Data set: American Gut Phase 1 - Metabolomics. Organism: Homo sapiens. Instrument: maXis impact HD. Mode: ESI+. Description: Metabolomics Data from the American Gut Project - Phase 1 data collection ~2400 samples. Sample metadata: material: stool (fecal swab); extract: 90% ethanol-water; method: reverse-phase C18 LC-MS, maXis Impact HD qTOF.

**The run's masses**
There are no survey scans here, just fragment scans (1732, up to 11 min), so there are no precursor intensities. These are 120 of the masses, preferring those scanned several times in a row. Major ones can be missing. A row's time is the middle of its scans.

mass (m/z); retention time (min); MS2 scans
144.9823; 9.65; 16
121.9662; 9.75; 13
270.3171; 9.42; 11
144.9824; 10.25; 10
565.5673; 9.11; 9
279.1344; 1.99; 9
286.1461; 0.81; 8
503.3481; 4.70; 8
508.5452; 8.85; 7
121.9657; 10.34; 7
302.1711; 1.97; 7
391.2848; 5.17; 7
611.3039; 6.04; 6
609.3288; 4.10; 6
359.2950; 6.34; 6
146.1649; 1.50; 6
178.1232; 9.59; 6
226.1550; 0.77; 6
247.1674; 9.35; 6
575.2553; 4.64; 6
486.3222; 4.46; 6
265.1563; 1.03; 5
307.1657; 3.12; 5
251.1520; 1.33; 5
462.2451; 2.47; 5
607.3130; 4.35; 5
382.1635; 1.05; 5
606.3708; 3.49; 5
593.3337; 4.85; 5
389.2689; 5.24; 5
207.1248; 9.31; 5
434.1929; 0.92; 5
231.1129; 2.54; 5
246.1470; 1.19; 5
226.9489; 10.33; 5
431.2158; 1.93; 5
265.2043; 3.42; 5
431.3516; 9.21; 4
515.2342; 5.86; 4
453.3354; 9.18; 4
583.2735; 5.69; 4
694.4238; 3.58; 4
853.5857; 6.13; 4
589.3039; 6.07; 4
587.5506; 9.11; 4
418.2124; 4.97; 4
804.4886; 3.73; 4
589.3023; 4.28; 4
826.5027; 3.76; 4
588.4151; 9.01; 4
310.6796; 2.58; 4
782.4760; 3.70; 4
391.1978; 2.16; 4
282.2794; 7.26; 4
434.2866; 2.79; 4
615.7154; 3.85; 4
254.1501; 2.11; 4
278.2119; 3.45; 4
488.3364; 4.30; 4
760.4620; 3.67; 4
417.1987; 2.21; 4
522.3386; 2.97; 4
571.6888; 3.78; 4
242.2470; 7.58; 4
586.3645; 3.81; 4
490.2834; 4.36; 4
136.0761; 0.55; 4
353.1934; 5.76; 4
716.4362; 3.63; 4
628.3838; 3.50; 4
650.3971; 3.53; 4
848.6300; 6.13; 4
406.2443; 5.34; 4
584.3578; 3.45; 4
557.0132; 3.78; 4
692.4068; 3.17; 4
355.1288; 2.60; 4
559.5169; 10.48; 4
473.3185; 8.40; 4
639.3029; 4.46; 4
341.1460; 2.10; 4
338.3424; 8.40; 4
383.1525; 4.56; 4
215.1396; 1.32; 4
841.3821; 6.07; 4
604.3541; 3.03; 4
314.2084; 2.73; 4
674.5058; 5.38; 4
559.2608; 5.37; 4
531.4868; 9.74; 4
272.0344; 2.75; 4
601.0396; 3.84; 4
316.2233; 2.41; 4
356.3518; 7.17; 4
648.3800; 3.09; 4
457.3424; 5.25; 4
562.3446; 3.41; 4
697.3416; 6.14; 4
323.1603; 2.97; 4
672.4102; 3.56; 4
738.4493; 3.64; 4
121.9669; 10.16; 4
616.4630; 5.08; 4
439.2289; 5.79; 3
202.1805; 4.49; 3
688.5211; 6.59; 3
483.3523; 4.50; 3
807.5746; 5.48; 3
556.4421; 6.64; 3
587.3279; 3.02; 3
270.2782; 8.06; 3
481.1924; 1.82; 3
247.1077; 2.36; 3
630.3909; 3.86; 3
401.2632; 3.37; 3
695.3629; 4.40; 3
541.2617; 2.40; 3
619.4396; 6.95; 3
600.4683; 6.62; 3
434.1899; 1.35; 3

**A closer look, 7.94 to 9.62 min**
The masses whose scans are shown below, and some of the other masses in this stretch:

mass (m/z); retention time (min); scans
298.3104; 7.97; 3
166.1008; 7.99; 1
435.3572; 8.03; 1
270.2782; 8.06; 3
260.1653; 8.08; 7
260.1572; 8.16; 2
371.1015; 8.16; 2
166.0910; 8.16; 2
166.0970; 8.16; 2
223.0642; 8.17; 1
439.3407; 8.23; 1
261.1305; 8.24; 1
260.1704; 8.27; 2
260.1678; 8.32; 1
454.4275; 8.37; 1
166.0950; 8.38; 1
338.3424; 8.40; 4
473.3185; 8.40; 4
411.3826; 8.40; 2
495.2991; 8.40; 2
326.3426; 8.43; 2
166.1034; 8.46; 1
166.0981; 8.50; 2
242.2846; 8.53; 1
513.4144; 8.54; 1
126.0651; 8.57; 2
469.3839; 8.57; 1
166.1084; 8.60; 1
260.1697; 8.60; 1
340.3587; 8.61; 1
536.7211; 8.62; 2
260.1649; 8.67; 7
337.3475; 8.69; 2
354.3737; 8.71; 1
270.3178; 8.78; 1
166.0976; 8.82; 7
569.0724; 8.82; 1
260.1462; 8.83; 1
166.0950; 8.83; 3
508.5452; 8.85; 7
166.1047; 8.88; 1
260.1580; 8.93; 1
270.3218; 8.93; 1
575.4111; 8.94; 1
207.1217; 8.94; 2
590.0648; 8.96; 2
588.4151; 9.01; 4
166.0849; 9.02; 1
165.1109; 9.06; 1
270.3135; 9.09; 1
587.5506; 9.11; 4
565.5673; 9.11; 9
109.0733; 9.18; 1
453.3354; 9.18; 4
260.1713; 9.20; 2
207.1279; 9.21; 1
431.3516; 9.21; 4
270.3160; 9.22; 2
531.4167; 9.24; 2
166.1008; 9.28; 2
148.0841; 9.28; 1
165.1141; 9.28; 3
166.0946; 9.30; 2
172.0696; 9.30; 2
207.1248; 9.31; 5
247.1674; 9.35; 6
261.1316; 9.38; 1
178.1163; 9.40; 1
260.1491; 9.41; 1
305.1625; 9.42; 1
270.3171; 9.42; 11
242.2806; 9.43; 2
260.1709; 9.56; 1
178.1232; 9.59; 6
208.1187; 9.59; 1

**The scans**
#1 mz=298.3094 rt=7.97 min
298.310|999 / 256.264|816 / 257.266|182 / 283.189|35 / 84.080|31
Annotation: C19H40NO+; most likely C19H39NO as [M+H]+. No structure assigned. A better scan would help confirm this.
Ranked candidates for C19H39NO [M+H]+:
  Hexadecanoic acid propylamide, CCCCCCCCCCCCCCCC(=O)NCCC 0.23
  Palmitoylisopropylamide, CCCCCCCCCCCCCCCC(=O)NC(C)C 0.06
  none of these 0.71
Peak formulas, by exact mass:
  298.310 precursor
  256.264 C16H34NO+ (C3H6 lost)

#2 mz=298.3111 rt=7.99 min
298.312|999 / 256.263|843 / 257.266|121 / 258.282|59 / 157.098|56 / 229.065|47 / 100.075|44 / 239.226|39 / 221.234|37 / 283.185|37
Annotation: C19H40NO+; most likely C19H39NO as [M+H]+. No structure assigned.
Peak formulas, by exact mass:
  298.312 precursor
  256.263 C16H34NO+ (C3H6 lost)
  100.075 C5H10NO+ (C14H30 lost)

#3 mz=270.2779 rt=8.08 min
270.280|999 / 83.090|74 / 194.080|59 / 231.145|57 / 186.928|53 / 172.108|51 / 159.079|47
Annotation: The ion is C17H36NO+. A better scan would help confirm this.

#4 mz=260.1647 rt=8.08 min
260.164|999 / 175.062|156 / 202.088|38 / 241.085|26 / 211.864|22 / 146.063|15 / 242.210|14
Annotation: [M+H]+ of C16H21NO2; best candidate, uncertain: 2-heptyl-3-hydroxy-4(1H)-Quinolone, CCCCCCCc1nc2ccccc2c(O)c1O. Likely class: Quinolines and derivatives.
Ranked candidates for C16H21NO2 [M+H]+:
  2-heptyl-3-hydroxy-4(1H)-Quinolone, CCCCCCCc1nc2ccccc2c(O)c1O 0.51
  none of these 0.49
Peak formulas, by exact mass:
  260.164 precursor
  175.062 C10H9NO2+•

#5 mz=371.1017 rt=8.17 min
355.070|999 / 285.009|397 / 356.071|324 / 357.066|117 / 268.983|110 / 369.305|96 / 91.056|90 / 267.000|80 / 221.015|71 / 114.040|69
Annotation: Reads as siloxane background ion.

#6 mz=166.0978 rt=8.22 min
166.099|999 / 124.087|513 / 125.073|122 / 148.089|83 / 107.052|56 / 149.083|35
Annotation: C8H12N3O+; most likely C8H11N3O as [M+H]+. No structure assigned.
Ranked candidates for C8H11N3O [M+H]+:
  CC(=O)Nc1cc(C)cc(N)n1 (in silico) 0.09
  CC(=O)Nc1nc(N)ccc1C (in silico) 0.04
  CC(=O)Nc1ccc(C)c(N)n1 (in silico) 0.03
  none of these 0.84
Peak formulas, by exact mass:
  166.099 precursor
  124.087 C6H10N3+ (C2H2O lost)

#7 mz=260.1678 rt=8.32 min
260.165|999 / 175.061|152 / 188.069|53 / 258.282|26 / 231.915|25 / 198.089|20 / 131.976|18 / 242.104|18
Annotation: Probably not a sample metabolite as such: calcium adduct ion, CaC15H26N+. A better scan would help confirm this.

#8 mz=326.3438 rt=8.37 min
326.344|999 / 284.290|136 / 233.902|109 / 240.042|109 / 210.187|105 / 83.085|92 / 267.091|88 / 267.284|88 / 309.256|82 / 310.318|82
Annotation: Ion formula probably C21H44NO+. A better scan would help confirm this.

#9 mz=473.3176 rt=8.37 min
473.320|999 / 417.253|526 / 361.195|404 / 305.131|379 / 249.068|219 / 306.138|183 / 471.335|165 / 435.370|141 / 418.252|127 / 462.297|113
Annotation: The ion is C29H46O3P+. A better scan would help confirm this.

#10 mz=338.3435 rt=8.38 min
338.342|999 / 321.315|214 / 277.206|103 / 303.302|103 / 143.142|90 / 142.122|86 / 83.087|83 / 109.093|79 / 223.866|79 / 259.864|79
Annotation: The ion is C22H44NO+. A better scan would help confirm this.

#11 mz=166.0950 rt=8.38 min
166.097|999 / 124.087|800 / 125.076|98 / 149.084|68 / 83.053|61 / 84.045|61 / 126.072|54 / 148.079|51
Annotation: Fragments with one fitting formula: 124.087 C6H10N3+, 84.045 C4H6NO+.

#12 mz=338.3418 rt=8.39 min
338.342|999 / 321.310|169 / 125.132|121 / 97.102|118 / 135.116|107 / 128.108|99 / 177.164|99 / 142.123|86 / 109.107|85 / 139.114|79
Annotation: The ion is C22H44NO+.

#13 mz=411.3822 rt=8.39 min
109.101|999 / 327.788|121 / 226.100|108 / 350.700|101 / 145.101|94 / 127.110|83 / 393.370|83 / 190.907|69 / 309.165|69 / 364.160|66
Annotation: Ion formula probably C26H51O3+.
Ranked candidates for C26H50O3 [M+H]+:
  4-(oxolan-2-yl)butan-2-yl octadecanoate, CCCCCCCCCCCCCCCCCC(=O)OC(C)CCC1CCCO1 0.10
  6-(oxiran-2-yl)hexyl octadecanoate, CCCCCCCCCCCCCCCCCC(=O)OCCCCCCC1CO1 0.05
  none of these 0.85
Peak formulas, by exact mass:
  145.101 C11H13+
  109.101 C8H13+

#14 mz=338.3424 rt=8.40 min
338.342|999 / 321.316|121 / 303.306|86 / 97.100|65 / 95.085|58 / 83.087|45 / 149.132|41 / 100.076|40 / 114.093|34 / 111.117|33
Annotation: C22H44NO+; most likely C22H43NO as [M+H]+. No structure assigned. Likely class: Fatty Acyls.
Peak formulas, by exact mass:
  338.342 precursor
  321.316 C22H41O+ (NH3 lost)
  303.306 C22H39+ (H2O + NH3 lost)
  149.132 C11H17+
  111.117 C8H15+
  100.076 C5H10NO+
  97.100 C7H13+
  95.085 C7H11+

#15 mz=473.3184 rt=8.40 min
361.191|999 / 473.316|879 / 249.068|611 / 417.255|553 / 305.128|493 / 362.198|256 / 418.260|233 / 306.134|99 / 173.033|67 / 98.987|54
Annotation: C29H46O3P+; most likely C29H45O3P as [M+H]+. No structure assigned. A better scan would help confirm this.
Ranked candidates for C29H45O3P [M+H]+:
  bis(2,4-ditert-butylphenyl) methyl phosphite, COP(Oc1ccc(C(C)(C)C)cc1C(C)(C)C)Oc1ccc(C(C)(C)C)cc1C(C)(C)C 0.24
  CC(C)(C)c1ccc(OP(C)(=O)Oc2ccc(C(C)(C)C)cc2C(C)(C)C)c(C(C)(C)C)c1 0.07
  Cc1cc(C(C)(C)C)c(OP(O)Oc2ccc(C(C)(C)C)cc2C(C)(C)C)c(C(C)(C)C)c1 0.03
  none of these 0.66
Peak formulas, by exact mass:
  473.316 precursor
  417.255 C25H38O3P+ (C4H8 lost)
  361.191 C21H30O3P+ (C8H16 lost)
  249.068 C13H14O3P+

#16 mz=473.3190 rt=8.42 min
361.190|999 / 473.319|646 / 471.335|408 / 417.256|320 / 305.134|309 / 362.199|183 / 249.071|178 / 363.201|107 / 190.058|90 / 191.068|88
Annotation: The ion is C29H46O3P+. A better scan would help confirm this.

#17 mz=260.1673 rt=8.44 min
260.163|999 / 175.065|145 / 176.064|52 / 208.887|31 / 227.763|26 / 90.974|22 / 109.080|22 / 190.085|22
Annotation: Probably not a sample metabolite as such: calcium adduct ion, CaC15H26N+. A better scan would help confirm this.

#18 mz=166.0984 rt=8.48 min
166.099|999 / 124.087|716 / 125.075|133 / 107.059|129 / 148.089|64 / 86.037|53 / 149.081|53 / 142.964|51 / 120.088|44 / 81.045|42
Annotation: C8H12N3O+; most likely C8H11N3O as [M+H]+. No structure assigned. A better scan would help confirm this.
Ranked candidates for C8H11N3O [M+H]+:
  N-(2,5-dimethylpyrimidin-4-yl)acetamide, CC(=O)Nc1nc(C)ncc1C (in silico) 0.06
  N-(2,6-dimethylpyrimidin-4-yl)acetamide, CC(=O)Nc1cc(C)nc(C)n1 (in silico) 0.04
  N-(4,6-dimethylpyrimidin-2-yl)acetamide, CC(=O)Nc1nc(C)cc(C)n1 0.04
  none of these 0.86
Peak formulas, by exact mass:
  166.099 precursor
  124.087 C6H10N3+ (C2H2O lost)
  81.045 C4H5N2+ (C4H7NO lost)

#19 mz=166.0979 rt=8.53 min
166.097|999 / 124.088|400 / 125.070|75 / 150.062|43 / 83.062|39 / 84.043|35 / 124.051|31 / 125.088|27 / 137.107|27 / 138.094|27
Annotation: C8H12N3O+; most likely C8H11N3O as [M+H]+. No structure assigned. A better scan would help confirm this.
Peak formulas, by exact mass:
  166.097 precursor
  124.088 C6H10N3+ (C2H2O lost)
  124.051 C5H6N3O+ (C3H6 lost)

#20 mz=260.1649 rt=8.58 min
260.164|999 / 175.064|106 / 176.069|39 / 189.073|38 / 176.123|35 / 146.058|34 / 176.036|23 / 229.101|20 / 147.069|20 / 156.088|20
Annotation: C16H22NO2+; most likely C16H21NO2 as [M+H]+. No structure assigned.

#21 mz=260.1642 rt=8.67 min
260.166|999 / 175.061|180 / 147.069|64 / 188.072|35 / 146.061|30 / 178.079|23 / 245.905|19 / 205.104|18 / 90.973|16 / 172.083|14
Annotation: The ion is C16H22NO2+. A better scan would help confirm this.

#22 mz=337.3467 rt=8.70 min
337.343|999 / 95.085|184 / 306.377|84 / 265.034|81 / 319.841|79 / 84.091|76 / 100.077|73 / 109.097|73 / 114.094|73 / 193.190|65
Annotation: Fragments with one fitting formula: 95.085 C7H11+.

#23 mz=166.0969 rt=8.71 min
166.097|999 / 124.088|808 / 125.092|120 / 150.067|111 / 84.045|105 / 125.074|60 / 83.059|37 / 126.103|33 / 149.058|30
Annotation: C8H12N3O+; most likely C8H11N3O as [M+H]+. No structure assigned.

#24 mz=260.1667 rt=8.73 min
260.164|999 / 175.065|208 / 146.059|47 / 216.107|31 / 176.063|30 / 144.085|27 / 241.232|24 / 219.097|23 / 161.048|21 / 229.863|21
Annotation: Probably not a sample metabolite as such: calcium adduct ion, CaC15H26N+.

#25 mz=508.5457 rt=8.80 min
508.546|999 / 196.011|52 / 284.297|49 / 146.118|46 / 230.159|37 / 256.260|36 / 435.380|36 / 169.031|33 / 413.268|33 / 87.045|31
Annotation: Ion formula probably C34H70NO+. A better scan would help confirm this.

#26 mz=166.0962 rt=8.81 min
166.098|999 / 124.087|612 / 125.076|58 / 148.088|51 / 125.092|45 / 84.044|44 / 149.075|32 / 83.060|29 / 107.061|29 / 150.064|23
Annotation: C8H12N3O+; most likely C8H11N3O as [M+H]+. No structure assigned. Likely class: Organonitrogen compounds.
Ranked candidates for C8H11N3O [M+H]+:
  N-(4,6-dimethylpyrimidin-2-yl)acetamide, CC(=O)Nc1nc(C)cc(C)n1 0.05
  N-(2,5-dimethylpyrimidin-4-yl)acetamide, CC(=O)Nc1nc(C)ncc1C (in silico) 0.05
  none of these 0.90
Peak formulas, by exact mass:
  166.098 precursor
  148.088 C8H10N3+ (H2O lost)
  124.087 C6H10N3+ (C2H2O lost)
  107.061 C6H7N2+ (C2H5NO lost)
  84.044 C4H6NO+ (C4H6N2 lost)
  83.060 C4H7N2+ (C4H5NO lost)

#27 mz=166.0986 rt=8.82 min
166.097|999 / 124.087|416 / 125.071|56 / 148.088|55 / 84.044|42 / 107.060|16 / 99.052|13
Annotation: C8H12N3O+; most likely C8H11N3O as [M+H]+. No structure assigned.
Ranked candidates for C8H11N3O [M+H]+:
  N-(2,4-diaminophenyl)acetamide, CC(=O)Nc1ccc(N)cc1N 0.06
  CC(=O)Nc1ccc(C)c(N)n1 (in silico) 0.05
  CC(=O)Nc1nc(N)ccc1C (in silico) 0.04
  CC(=O)Nc1cc(C)cc(N)n1 (in silico) 0.04
  none of these 0.81
Peak formulas, by exact mass:
  166.097 precursor
  125.071 C6H9N2O+ (C2H3N lost)
  124.087 C6H10N3+ (C2H2O lost)
  84.044 C4H6NO+ (C4H6N2 lost)

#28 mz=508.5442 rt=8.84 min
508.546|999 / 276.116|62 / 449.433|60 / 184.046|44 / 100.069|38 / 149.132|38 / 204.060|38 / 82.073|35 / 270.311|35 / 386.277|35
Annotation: Ion formula probably C34H70NO+. A better scan would help confirm this.

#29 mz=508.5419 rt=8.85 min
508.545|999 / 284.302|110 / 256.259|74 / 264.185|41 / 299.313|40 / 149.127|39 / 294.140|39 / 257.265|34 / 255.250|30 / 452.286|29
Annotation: Ion formula probably C34H70NO+. A better scan would help confirm this.

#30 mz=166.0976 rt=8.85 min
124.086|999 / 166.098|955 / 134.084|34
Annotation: C8H12N3O+; most likely C8H11N3O as [M+H]+. No structure assigned.
Ranked candidates for C8H11N3O [M+H]+:
  N-(4,6-dimethylpyrimidin-2-yl)acetamide, CC(=O)Nc1nc(C)cc(C)n1 0.05
  N-(2,5-dimethylpyrimidin-4-yl)acetamide, CC(=O)Nc1nc(C)ncc1C (in silico) 0.05
  none of these 0.90
Peak formulas, by exact mass:
  166.098 precursor
  124.086 C6H10N3+ (C2H2O lost)

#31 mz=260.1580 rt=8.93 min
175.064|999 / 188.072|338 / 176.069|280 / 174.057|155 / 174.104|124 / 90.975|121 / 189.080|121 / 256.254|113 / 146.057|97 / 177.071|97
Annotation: Probably not a sample metabolite as such: calcium adduct ion, CaC14H24N2+.

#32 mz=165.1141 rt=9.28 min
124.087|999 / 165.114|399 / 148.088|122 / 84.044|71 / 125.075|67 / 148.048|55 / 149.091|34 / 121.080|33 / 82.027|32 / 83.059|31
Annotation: The ion is C8H13N4+.
Peak formulas, by exact mass:
  165.114 precursor
  148.088 C8H10N3+ (NH3 lost)
  124.087 C6H10N3+ (C2H3N lost)

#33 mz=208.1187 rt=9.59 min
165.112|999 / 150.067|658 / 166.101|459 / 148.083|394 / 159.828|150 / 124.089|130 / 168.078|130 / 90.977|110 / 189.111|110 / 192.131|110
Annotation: Ion formula probably C9H14N5O+. This ion alone may not settle the call.

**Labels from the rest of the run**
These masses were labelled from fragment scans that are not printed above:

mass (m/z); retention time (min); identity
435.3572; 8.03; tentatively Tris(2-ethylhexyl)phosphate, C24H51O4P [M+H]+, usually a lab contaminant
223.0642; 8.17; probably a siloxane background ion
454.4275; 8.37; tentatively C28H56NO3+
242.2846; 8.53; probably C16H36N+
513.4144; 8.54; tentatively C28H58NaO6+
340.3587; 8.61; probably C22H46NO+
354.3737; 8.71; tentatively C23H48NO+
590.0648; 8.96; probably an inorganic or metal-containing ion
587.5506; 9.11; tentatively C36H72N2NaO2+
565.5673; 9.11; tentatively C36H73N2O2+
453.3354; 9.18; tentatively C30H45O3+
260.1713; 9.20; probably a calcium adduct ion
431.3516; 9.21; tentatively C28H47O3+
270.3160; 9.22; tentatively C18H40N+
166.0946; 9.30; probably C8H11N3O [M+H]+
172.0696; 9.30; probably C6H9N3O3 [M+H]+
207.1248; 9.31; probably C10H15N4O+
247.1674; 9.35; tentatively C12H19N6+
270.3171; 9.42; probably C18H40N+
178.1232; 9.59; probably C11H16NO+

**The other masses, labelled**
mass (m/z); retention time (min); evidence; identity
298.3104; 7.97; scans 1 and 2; probably C19H39NO [M+H]+
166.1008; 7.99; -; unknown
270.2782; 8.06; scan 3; probably C17H36NO+
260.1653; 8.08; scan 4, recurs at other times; tentatively 2-heptyl-3-hydroxy-4(1H)-Quinolone, C16H21NO2 [M+H]+ (perhaps background, or a peak's tail)
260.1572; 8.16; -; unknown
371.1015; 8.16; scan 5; probably a siloxane background ion
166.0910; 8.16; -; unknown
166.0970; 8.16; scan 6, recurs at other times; probably C8H11N3O [M+H]+ (perhaps background, or a peak's tail)
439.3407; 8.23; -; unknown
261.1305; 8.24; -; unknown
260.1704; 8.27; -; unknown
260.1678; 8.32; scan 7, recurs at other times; probably a calcium adduct ion (perhaps background, or a peak's tail)
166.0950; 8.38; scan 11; unknown
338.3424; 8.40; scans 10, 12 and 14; probably C22H43NO [M+H]+
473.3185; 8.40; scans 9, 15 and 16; probably C29H45O3P [M+H]+
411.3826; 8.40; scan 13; tentatively C26H51O3+
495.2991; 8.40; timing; probably [M+Na]+ of the molecule that gives 473.3185 (C29H45O3P)
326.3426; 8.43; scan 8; tentatively C21H44NO+
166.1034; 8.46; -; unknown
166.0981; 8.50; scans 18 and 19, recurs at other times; probably C8H11N3O [M+H]+ (perhaps background, or a peak's tail)
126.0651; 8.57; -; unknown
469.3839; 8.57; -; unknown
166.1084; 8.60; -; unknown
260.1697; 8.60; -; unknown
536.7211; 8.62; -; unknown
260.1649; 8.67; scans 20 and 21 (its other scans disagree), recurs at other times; probably C16H21NO2 [M+H]+ (perhaps background, or a peak's tail)
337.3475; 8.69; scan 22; unknown
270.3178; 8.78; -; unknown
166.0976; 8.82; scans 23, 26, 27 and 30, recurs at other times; probably C8H11N3O [M+H]+ (perhaps background, or a peak's tail)
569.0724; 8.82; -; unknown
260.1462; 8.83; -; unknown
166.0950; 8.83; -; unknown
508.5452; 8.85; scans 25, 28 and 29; tentatively C34H70NO+
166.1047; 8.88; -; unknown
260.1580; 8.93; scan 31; probably a calcium adduct ion
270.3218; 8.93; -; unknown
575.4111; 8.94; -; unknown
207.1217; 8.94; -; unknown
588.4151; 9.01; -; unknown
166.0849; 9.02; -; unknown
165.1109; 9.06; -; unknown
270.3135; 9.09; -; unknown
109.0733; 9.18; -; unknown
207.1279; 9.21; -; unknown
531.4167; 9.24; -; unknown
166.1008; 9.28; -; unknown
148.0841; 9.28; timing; probably [M+H-H2O]+ of the molecule that gives 166.0946 (C8H11N3O)
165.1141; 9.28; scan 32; C8H13N4+
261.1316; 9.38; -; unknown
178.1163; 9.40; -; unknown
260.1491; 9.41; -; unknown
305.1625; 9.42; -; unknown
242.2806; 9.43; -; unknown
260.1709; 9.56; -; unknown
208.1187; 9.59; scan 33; tentatively C9H14N5O+

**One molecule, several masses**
- At 8.40 min, 2 masses probably come from one molecule, C29H45O3P: 473.3185 [M+H]+ and 495.2991 [M+Na]+.
- At 9.30 min, 2 masses probably come from one molecule, C8H11N3O: 166.0946 [M+H]+ and 148.0841 [M+H-H2O]+.